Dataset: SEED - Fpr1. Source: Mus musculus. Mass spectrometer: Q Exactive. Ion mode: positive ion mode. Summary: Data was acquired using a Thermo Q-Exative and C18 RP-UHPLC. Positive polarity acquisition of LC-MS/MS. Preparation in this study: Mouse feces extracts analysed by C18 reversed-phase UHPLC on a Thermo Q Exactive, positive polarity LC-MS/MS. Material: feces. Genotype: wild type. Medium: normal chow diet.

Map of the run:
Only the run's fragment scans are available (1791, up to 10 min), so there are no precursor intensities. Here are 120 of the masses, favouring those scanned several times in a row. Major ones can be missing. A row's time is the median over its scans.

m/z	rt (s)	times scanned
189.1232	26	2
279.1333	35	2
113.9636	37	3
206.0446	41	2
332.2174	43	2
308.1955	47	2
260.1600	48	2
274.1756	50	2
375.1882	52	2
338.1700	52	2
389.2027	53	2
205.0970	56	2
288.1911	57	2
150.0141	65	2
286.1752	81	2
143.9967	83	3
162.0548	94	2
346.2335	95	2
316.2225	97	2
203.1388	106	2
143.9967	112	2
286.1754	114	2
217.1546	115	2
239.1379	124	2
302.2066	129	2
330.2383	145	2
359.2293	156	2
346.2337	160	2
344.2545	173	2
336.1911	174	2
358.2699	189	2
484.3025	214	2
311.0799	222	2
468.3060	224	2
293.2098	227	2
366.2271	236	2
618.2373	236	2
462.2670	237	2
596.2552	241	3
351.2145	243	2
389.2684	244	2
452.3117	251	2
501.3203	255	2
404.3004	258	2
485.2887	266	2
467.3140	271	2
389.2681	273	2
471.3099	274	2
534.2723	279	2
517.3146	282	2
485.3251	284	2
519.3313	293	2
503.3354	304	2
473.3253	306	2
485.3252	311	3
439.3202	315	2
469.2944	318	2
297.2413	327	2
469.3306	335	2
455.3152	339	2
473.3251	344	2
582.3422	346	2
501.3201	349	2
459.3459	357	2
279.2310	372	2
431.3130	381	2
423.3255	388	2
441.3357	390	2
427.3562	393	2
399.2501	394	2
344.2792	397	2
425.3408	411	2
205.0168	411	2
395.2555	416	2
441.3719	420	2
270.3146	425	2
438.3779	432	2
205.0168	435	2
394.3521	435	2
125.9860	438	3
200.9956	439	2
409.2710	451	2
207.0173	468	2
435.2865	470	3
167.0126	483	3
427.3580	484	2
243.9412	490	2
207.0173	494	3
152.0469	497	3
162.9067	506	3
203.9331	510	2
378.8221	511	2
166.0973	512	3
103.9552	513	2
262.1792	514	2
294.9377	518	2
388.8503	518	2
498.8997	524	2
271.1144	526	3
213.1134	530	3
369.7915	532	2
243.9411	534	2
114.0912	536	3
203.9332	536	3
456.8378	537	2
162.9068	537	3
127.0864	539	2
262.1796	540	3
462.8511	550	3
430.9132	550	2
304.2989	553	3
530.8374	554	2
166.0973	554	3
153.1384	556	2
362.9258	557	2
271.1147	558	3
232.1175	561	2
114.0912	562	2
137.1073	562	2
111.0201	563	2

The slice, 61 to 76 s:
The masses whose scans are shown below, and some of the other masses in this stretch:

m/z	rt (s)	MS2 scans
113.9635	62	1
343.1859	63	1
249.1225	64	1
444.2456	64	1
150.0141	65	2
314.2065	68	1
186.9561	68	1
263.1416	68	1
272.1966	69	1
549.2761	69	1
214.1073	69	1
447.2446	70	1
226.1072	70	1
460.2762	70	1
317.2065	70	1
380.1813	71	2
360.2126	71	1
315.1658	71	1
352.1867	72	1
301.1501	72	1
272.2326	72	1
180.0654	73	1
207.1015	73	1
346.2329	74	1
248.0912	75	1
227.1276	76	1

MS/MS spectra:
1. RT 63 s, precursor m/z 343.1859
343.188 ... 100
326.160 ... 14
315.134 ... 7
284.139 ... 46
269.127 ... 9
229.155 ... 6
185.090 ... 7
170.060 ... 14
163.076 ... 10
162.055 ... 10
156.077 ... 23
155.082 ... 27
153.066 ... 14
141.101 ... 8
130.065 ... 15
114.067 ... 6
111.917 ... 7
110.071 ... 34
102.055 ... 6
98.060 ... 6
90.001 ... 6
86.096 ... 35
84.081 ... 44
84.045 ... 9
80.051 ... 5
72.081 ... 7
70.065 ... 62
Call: Ion C17H23N6O2+, likely [M+H]+ of C17H22N6O2; structure open.
Annotated peaks:
- 70.065: C4H8N+
- 72.081: C4H10N+
- 84.045: C4H6NO+
- 84.081: C5H10N+
- 86.096: C5H12N+
- 98.060: C5H8NO+
- 102.055: C4H8NO2+
- 110.071: C5H8N3+
- 114.067: C4H8N3O+
- 130.065: C9H8N+
- 153.066: C7H9N2O2+
- 155.082: C7H11N2O2+
- 156.077: C6H10N3O2+
- 162.055: C9H8NO2+
- 163.076: C10H11O2+
- 170.060: C11H8NO+
- 185.090: C6H11N5O2+•
- 284.139: C16H18N3O2+ loss of CH5N3
- 326.160: C17H20N5O2+ loss of NH3
- 343.188: precursor
Chance of each structure for C17H22N6O2 [M+H]+:
- NC(N)=NCCCC1NC(=O)C(Cc2c[nH]c3ccccc23)NC1=O (0.40)
- other (0.60)

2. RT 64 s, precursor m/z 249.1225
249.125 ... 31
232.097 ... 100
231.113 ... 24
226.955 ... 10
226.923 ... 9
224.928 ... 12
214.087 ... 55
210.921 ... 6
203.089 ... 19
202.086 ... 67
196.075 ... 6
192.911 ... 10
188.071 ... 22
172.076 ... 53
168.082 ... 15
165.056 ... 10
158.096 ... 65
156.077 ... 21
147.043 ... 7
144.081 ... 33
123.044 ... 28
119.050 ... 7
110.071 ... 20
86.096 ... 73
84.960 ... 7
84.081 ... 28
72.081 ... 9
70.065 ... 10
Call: Ion C13H17N2O3+, likely [M+H]+ of C13H16N2O3; structure open.
Annotated peaks:
- 70.065: C4H8N+
- 72.081: C4H10N+
- 84.081: C5H10N+
- 86.096: C5H12N+
- 119.050: C8H7O+
- 123.044: C7H7O2+
- 144.081: C10H10N+
- 147.043: C9H7O2+
- 158.096: C11H12N+ loss of C2H5NO3
- 172.076: C11H10NO+ loss of C2H7NO2
- 188.071: C11H10NO2+ loss of C2H7NO
- 196.075: C13H10NO+ loss of 2 H2O + NH3
- 202.086: C12H12NO2+ loss of CH5NO
- 214.087: C13H12NO2+ loss of H2O + NH3
- 231.113: C13H15N2O2+ loss of H2O
- 232.097: C13H14NO3+ loss of NH3
- 249.125: precursor
Chance of each structure for C13H16N2O3 [M+H]+:
- 2-amino-3-[2-(2-hydroxyethyl)-1H-indol-3-yl]propanoic acid, NC(Cc1c(CCO)[nH]c2ccccc12)C(=O)O (0.19)
- NC(CC12OCCC1Nc1ccccc12)C(=O)O (0.03)
- NC(CC12CCOC1Nc1ccccc12)C(=O)O (0.03)
- other (0.75)

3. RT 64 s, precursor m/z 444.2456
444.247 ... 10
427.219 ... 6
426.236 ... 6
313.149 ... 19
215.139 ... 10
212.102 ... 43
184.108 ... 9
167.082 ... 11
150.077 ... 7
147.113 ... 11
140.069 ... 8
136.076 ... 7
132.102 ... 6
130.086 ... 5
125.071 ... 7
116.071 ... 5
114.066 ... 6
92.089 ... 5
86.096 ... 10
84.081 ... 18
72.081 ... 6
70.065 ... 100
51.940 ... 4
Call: Ion C19H34N5O7+, likely [M+H]+ of C19H33N5O7; structure open.
Annotated peaks:
- 70.065: C4H8N+
- 72.081: C4H10N+
- 84.081: C5H10N+
- 86.096: C5H12N+
- 114.066: C4H8N3O+
- 116.071: C5H10NO2+
- 125.071: C6H9N2O+
- 130.086: C6H12NO2+
- 132.102: C6H14NO2+
- 136.076: C8H10NO+
- 147.113: C6H15N2O2+
- 150.077: C6H8N5+
- 167.082: C8H11N2O2+
- 184.108: C8H14N3O2+
- 212.102: C9H14N3O3+
- 215.139: C10H19N2O3+
- 313.149: C13H21N4O5+
- 426.236: C19H32N5O6+ loss of H2O
- 427.219: C19H31N4O7+ loss of NH3
- 444.247: precursor

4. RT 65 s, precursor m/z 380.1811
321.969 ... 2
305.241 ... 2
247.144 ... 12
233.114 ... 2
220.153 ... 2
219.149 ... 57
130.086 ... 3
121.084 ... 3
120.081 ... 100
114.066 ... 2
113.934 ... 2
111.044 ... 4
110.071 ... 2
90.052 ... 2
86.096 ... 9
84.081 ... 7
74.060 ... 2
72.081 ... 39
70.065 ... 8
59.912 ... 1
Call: Tentatively Val-Phe-Asp, CC(C)C(N)C(=O)NC(Cc1ccccc1)C(=O)NC(CC(=O)O)C(=O)O or a related isomer (C18H25N3O6, [M+H]+). Likely class: Polypeptides.
Annotated peaks:
- 70.065: C4H8N+
- 72.081: C4H10N+
- 84.081: C5H10N+
- 86.096: C5H12N+
- 120.081: C8H10N+
- 219.149: C13H19N2O+
- 247.144: C14H19N2O2+

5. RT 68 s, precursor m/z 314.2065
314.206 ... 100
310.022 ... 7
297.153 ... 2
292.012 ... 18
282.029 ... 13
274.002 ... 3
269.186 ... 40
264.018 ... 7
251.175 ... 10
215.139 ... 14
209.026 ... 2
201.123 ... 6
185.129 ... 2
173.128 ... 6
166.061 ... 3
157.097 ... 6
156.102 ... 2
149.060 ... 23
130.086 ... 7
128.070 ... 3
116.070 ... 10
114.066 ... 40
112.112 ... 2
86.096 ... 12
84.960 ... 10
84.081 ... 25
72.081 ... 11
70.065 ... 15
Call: Ion C15H28N3O4+, likely [M+H]+ of C15H27N3O4; structure open.
Annotated peaks:
- 70.065: C4H8N+
- 72.081: C4H10N+
- 84.081: C5H10N+
- 86.096: C5H12N+
- 112.112: C7H14N+
- 114.066: C4H8N3O+
- 128.070: C6H10NO2+
- 130.086: C6H12NO2+
- 149.060: C9H9O2+
- 156.102: C8H14NO2+
- 157.097: C7H13N2O2+
- 166.061: C7H8N3O2+
- 173.128: C8H17N2O2+
- 185.129: C9H17N2O2+
- 201.123: C9H17N2O3+
- 215.139: C10H19N2O3+ loss of C5H9NO
- 251.175: C14H23N2O2+ loss of CH5NO2
- 269.186: C14H25N2O3+ loss of CH3NO
- 314.206: precursor
Chance of each structure for C15H27N3O4 [M+H]+:
- Val-Val-Pro, CC(C)C(N)C(=O)NC(C(=O)N1CCCC1C(=O)O)C(C)C (0.46)
- other (0.54)

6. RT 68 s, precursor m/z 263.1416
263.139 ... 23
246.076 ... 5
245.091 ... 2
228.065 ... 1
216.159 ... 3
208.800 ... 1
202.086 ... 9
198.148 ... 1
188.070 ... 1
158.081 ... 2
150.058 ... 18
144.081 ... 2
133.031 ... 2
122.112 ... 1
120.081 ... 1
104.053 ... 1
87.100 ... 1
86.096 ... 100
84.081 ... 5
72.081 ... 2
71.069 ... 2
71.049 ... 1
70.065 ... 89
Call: Ion C11H23N2O3S+, likely [M+H]+ of C11H22N2O3S; structure open. Likely class: Carboxylic acids and derivatives.
Annotated peaks:
- 70.065: C4H8N+
- 84.081: C5H10N+
- 86.096: C5H12N+
- 150.058: C5H12NO2S+
- 263.139: precursor
Chance of each structure for C11H22N2O3S [M+H]+:
- Leu-met, CSCCC(NC(=O)C(N)CC(C)C)C(=O)O (0.17)
- H-Ile-Met-OH, CCC(C)C(N)C(=O)NC(CCSC)C(=O)O (0.07)
- other (0.76)

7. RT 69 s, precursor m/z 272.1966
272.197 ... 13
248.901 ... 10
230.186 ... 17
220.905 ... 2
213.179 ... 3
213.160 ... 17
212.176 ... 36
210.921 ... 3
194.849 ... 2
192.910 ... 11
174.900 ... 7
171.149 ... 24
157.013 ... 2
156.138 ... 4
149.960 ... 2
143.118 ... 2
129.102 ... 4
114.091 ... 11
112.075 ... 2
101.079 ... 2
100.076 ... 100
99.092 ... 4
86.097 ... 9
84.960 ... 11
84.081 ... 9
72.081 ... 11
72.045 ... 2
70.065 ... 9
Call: [M+H]+ of C13H25N3O3; best candidate, uncertain: N-[4-[3-acetamidopropyl(acetyl)amino]butyl]acetamide, CC(=O)NCCCCN(CCCNC(C)=O)C(C)=O. Likely class: Carboxylic acids and derivatives.
Annotated peaks:
- 70.065: C4H8N+
- 72.081: C4H10N+
- 84.081: C5H10N+
- 86.097: C5H12N+
- 100.076: C5H10NO+
- 114.091: C6H12NO+
- 171.149: C9H19N2O+
- 212.176: C11H22N3O+ loss of C2H4O2
- 213.160: C11H21N2O2+ loss of C2H5NO
- 230.186: C11H24N3O2+ loss of C2H2O
- 272.197: precursor
Chance of each structure for C13H25N3O3 [M+H]+:
- N-[4-[3-acetamidopropyl(acetyl)amino]butyl]acetamide, CC(=O)NCCCCN(CCCNC(C)=O)C(C)=O (0.56)
- other (0.44)

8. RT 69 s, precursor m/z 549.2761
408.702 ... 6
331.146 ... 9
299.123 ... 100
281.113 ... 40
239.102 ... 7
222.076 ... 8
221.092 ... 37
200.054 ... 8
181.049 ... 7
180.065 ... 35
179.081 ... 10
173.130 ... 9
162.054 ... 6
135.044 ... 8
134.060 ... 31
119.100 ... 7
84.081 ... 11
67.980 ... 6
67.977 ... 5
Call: By mass alone: 84.081 C5H10N+. Formula candidates: C23H41N4O11+, score 0.14. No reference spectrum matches.

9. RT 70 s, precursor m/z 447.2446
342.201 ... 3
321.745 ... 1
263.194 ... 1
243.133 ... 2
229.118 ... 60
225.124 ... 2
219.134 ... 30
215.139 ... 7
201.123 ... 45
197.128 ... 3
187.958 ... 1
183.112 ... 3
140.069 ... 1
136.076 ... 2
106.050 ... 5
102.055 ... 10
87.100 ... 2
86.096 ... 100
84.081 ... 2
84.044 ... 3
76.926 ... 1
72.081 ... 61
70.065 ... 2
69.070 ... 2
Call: Ion C19H35N4O8+, likely [M+H]+ of C19H34N4O8; structure open. Likely class: Polypeptides.
Annotated peaks:
- 72.081: C4H10N+
- 86.096: C5H12N+
- 102.055: C4H8NO2+
- 106.050: C3H8NO3+
- 201.123: C9H17N2O3+
- 215.139: C10H19N2O3+
- 219.134: C9H19N2O4+
- 229.118: C10H17N2O4+
Chance of each structure for C19H34N4O8 [M+H]+:
- CCC(C)C(NC(=O)C(CCC(=O)O)NC(=O)C(N)C(C)C)C(=O)NC(CO)C(=O)O (in silico) (0.16)
- other (0.84)

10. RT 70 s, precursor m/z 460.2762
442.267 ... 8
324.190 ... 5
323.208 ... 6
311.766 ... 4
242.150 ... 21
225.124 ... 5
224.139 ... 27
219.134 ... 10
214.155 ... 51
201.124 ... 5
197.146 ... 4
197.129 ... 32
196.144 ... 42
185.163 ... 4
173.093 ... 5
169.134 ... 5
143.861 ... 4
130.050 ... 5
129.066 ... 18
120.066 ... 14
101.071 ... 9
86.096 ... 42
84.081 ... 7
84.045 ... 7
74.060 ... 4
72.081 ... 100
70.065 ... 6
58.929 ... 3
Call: Ion C20H38N5O7+, likely [M+H]+ of C20H37N5O7; structure open.
Annotated peaks:
- 70.065: C4H8N+
- 72.081: C4H10N+
- 74.060: C3H8NO+
- 84.045: C4H6NO+
- 84.081: C5H10N+
- 86.096: C5H12N+
- 101.071: C4H9N2O+
- 120.066: C4H10NO3+
- 129.066: C5H9N2O2+
- 130.050: C5H8NO3+
- 169.134: C9H17N2O+
- 173.093: C7H13N2O3+
- 196.144: C10H18N3O+
- 197.129: C10H17N2O2+
- 201.124: C9H17N2O3+
- 214.155: C10H20N3O2+
- 219.134: C9H19N2O4+
- 224.139: C11H18N3O2+
- 225.124: C11H17N2O3+
- 242.150: C11H20N3O3+
- 442.267: C20H36N5O6+ loss of H2O

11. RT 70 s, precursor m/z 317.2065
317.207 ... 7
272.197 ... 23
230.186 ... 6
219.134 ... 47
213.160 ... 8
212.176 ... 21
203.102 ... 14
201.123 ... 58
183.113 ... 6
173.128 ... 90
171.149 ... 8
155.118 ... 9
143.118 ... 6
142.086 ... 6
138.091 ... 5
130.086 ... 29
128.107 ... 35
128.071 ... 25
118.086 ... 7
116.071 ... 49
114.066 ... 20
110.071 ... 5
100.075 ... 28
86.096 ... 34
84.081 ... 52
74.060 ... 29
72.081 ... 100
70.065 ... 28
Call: Ion C15H29N2O5+, likely [M+H]+ of C15H28N2O5; structure open. Likely class: Carboxylic acids and derivatives.
Annotated peaks:
- 70.065: C4H8N+
- 72.081: C4H10N+
- 74.060: C3H8NO+
- 84.081: C5H10N+
- 86.096: C5H12N+
- 100.075: C5H10NO+
- 116.071: C5H10NO2+
- 118.086: C5H12NO2+
- 128.071: C6H10NO2+
- 128.107: C7H14NO+
- 130.086: C6H12NO2+
- 138.091: C8H12NO+
- 142.086: C7H12NO2+
- 143.118: C7H15N2O+
- 155.118: C8H15N2O+
- 171.149: C9H19N2O+
- 173.128: C8H17N2O2+
- 183.113: C9H15N2O2+
- 201.123: C9H17N2O3+
- 203.102: C8H15N2O4+
- 213.160: C11H21N2O2+
- 219.134: C9H19N2O4+ loss of C6H10O
- 317.207: precursor
Chance of each structure for C15H28N2O5 [M+H]+:
- CC(C)C(NC(=O)C(NC(=O)OC(C)(C)C)C(C)C)C(=O)O (0.14)
- CC(=O)OCC(=O)N(C)C1CCN(C(O)OC(C)(C)C)CC1 (0.12)
- other (0.74)

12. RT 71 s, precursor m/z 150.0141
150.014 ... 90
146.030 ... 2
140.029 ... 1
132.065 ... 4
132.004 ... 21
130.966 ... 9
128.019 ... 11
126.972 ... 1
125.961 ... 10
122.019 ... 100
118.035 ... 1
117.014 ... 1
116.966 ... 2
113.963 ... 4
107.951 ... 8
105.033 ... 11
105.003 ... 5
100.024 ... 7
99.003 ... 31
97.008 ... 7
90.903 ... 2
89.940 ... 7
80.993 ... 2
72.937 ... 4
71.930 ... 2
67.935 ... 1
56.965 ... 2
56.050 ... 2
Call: Mass differences fit H2O to 132.004, CO to 122.019. No confident formula. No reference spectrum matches.

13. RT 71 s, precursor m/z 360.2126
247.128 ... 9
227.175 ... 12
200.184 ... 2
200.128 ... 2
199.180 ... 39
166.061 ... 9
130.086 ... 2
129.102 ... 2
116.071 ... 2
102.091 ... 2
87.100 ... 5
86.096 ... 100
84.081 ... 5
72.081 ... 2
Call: Ion C16H30N3O6+, likely [M+H]+ of C16H29N3O6; structure open.
Annotated peaks:
- 84.081: C5H10N+
- 86.096: C5H12N+
- 166.061: C7H8N3O2+
- 199.180: C11H23N2O+
- 227.175: C12H23N2O2+
- 247.128: C10H19N2O5+
Chance of each structure for C16H29N3O6 [M+H]+:
- Ile-Ile-Asp, CCC(C)C(N)C(=O)NC(C(=O)NC(CC(=O)O)C(=O)O)C(C)CC (0.11)
- Ile-Leu-Asp, CCC(C)C(N)C(=O)NC(CC(C)C)C(=O)NC(CC(=O)O)C(=O)O (0.09)
- Leu-Ile-Asp, CCC(C)C(NC(=O)C(N)CC(C)C)C(=O)NC(CC(=O)O)C(=O)O (0.08)
- Leu-Leu-Asp, CC(C)CC(N)C(=O)NC(CC(C)C)C(=O)NC(CC(=O)O)C(=O)O (0.06)
- other (0.66)

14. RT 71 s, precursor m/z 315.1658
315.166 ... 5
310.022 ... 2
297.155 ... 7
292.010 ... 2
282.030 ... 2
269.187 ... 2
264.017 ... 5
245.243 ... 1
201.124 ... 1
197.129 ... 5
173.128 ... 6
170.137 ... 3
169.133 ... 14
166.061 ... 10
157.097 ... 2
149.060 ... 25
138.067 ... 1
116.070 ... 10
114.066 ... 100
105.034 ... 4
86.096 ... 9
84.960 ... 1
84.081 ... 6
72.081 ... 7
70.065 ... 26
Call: Ion C13H23N4O5+, likely [M+H]+ of C13H22N4O5; structure open.
Annotated peaks:
- 70.065: C4H8N+
- 72.081: C4H10N+
- 84.081: C5H10N+
- 86.096: C5H12N+
- 105.034: C7H5O+
- 114.066: C4H8N3O+
- 149.060: C9H9O2+
- 166.061: C7H8N3O2+
- 169.133: C9H17N2O+
- 173.128: C8H17N2O2+
- 197.129: C10H17N2O2+
- 297.155: C13H21N4O4+ loss of H2O
- 315.166: precursor

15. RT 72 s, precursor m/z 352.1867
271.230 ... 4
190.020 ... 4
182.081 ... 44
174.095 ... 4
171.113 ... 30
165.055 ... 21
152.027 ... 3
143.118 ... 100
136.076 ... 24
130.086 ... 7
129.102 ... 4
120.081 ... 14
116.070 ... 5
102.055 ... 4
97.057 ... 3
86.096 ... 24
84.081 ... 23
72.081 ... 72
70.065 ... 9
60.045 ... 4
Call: Ion C17H26N3O5+, likely [M+H]+ of C17H25N3O5; structure open. Likely class: Polypeptides.
Annotated peaks:
- 70.065: C4H8N+
- 72.081: C4H10N+
- 84.081: C5H10N+
- 86.096: C5H12N+
- 116.070: C5H10NO2+
- 120.081: C8H10N+
- 129.102: C6H13N2O+
- 130.086: C6H12NO2+
- 136.076: C8H10NO+
- 143.118: C7H15N2O+
- 165.055: C9H9O3+
- 171.113: C8H15N2O2+
- 182.081: C9H12NO3+
Chance of each structure for C17H25N3O5 [M+H]+:
- Ala-Val-Tyr, CC(N)C(=O)NC(C(=O)NC(Cc1ccc(O)cc1)C(=O)O)C(C)C (0.51)
- Val-Ala-Tyr, CC(NC(=O)C(N)C(C)C)C(=O)NC(Cc1ccc(O)cc1)C(=O)O (0.10)
- Gly-Leu-Tyr, CC(C)CC(NC(=O)CN)C(=O)NC(Cc1ccc(O)cc1)C(=O)O (0.08)
- other (0.31)

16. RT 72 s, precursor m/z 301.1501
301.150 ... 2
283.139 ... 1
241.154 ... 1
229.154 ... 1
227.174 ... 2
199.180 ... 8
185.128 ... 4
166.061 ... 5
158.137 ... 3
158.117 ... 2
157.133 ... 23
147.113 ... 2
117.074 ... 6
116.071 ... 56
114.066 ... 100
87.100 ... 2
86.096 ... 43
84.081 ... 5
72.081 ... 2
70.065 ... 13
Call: Ion C12H21N4O5+, likely [M+H]+ of C12H20N4O5; structure open.
Annotated peaks:
- 70.065: C4H8N+
- 84.081: C5H10N+
- 86.096: C5H12N+
- 114.066: C4H8N3O+
- 116.071: C5H10NO2+
- 157.133: C8H17N2O+
- 166.061: C7H8N3O2+
- 301.150: precursor

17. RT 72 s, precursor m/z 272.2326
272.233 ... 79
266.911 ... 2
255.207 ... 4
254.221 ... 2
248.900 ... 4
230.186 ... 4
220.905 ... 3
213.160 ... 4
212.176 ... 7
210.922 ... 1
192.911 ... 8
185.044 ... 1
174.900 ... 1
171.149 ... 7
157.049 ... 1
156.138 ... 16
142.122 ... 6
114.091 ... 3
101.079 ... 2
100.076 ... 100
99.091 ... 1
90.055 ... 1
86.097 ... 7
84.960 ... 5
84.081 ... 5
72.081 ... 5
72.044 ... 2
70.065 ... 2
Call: Ion C14H30N3O2+, likely [M+H]+ of C14H29N3O2; structure open.
Annotated peaks:
- 72.081: C4H10N+
- 84.081: C5H10N+
- 86.097: C5H12N+
- 100.076: C5H10NO+
- 142.122: C8H16NO+
- 156.138: C9H18NO+
- 171.149: C9H19N2O+
- 212.176: C11H22N3O+ loss of C3H8O
- 230.186: C11H24N3O2+ loss of C3H6
- 272.233: precursor
Chance of each structure for C14H29N3O2 [M+H]+:
- CCCCC(=O)NCCCCNCCCNC(C)=O (in silico) (0.17)
- CCC(C)C(=O)NCCCCNCCCNC(C)=O (in silico) (0.03)
- other (0.80)

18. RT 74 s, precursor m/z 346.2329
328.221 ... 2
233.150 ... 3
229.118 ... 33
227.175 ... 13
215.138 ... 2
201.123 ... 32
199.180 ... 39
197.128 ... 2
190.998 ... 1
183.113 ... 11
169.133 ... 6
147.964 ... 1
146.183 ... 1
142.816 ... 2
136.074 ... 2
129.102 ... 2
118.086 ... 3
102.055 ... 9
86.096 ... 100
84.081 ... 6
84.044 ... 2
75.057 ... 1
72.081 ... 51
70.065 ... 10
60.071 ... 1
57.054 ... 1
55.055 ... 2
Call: Tentatively Leu-Thr-Ile, CCC(C)C(NC(=O)C(NC(=O)C(N)CC(C)C)C(C)O)C(=O)O or a related isomer (C16H31N3O5, [M+H]+). Likely class: Polypeptides.
Annotated peaks:
- 70.065: C4H8N+
- 72.081: C4H10N+
- 84.081: C5H10N+
- 86.096: C5H12N+
- 102.055: C4H8NO2+
- 169.133: C9H17N2O+
- 183.113: C9H15N2O2+
- 199.180: C11H23N2O+
- 201.123: C9H17N2O3+
- 227.175: C12H23N2O2+
- 229.118: C10H17N2O4+

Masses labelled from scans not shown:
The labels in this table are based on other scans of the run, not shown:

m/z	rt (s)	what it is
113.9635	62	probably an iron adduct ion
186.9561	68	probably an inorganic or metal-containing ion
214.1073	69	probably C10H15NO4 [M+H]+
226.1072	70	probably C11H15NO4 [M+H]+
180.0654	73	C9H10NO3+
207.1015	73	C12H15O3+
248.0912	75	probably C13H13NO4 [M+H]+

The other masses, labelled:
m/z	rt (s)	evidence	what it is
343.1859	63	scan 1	probably C17H22N6O2 [M+H]+
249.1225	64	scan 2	probably C13H16N2O3 [M+H]+
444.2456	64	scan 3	probably C19H33N5O7 [M+H]+
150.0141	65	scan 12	unlabelled
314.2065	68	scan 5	probably C15H27N3O4 [M+H]+
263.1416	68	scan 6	probably C11H22N2O3S [M+H]+
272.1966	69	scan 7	tentatively N-[4-[3-acetamidopropyl(acetyl)amino]butyl]acetamide, C13H25N3O3 [M+H]+
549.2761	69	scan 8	unlabelled
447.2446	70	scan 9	probably C19H34N4O8 [M+H]+
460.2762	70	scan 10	probably C20H37N5O7 [M+H]+
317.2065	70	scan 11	probably C15H28N2O5 [M+H]+
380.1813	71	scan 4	tentatively Val-Phe-Asp or an isomer, C18H25N3O6 [M+H]+
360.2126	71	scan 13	probably C16H29N3O6 [M+H]+
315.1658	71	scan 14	probably C13H22N4O5 [M+H]+
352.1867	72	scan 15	probably C17H25N3O5 [M+H]+
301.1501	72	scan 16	probably C12H20N4O5 [M+H]+
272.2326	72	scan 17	probably C14H29N3O2 [M+H]+
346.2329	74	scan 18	tentatively Leu-Thr-Ile or an isomer, C16H31N3O5 [M+H]+
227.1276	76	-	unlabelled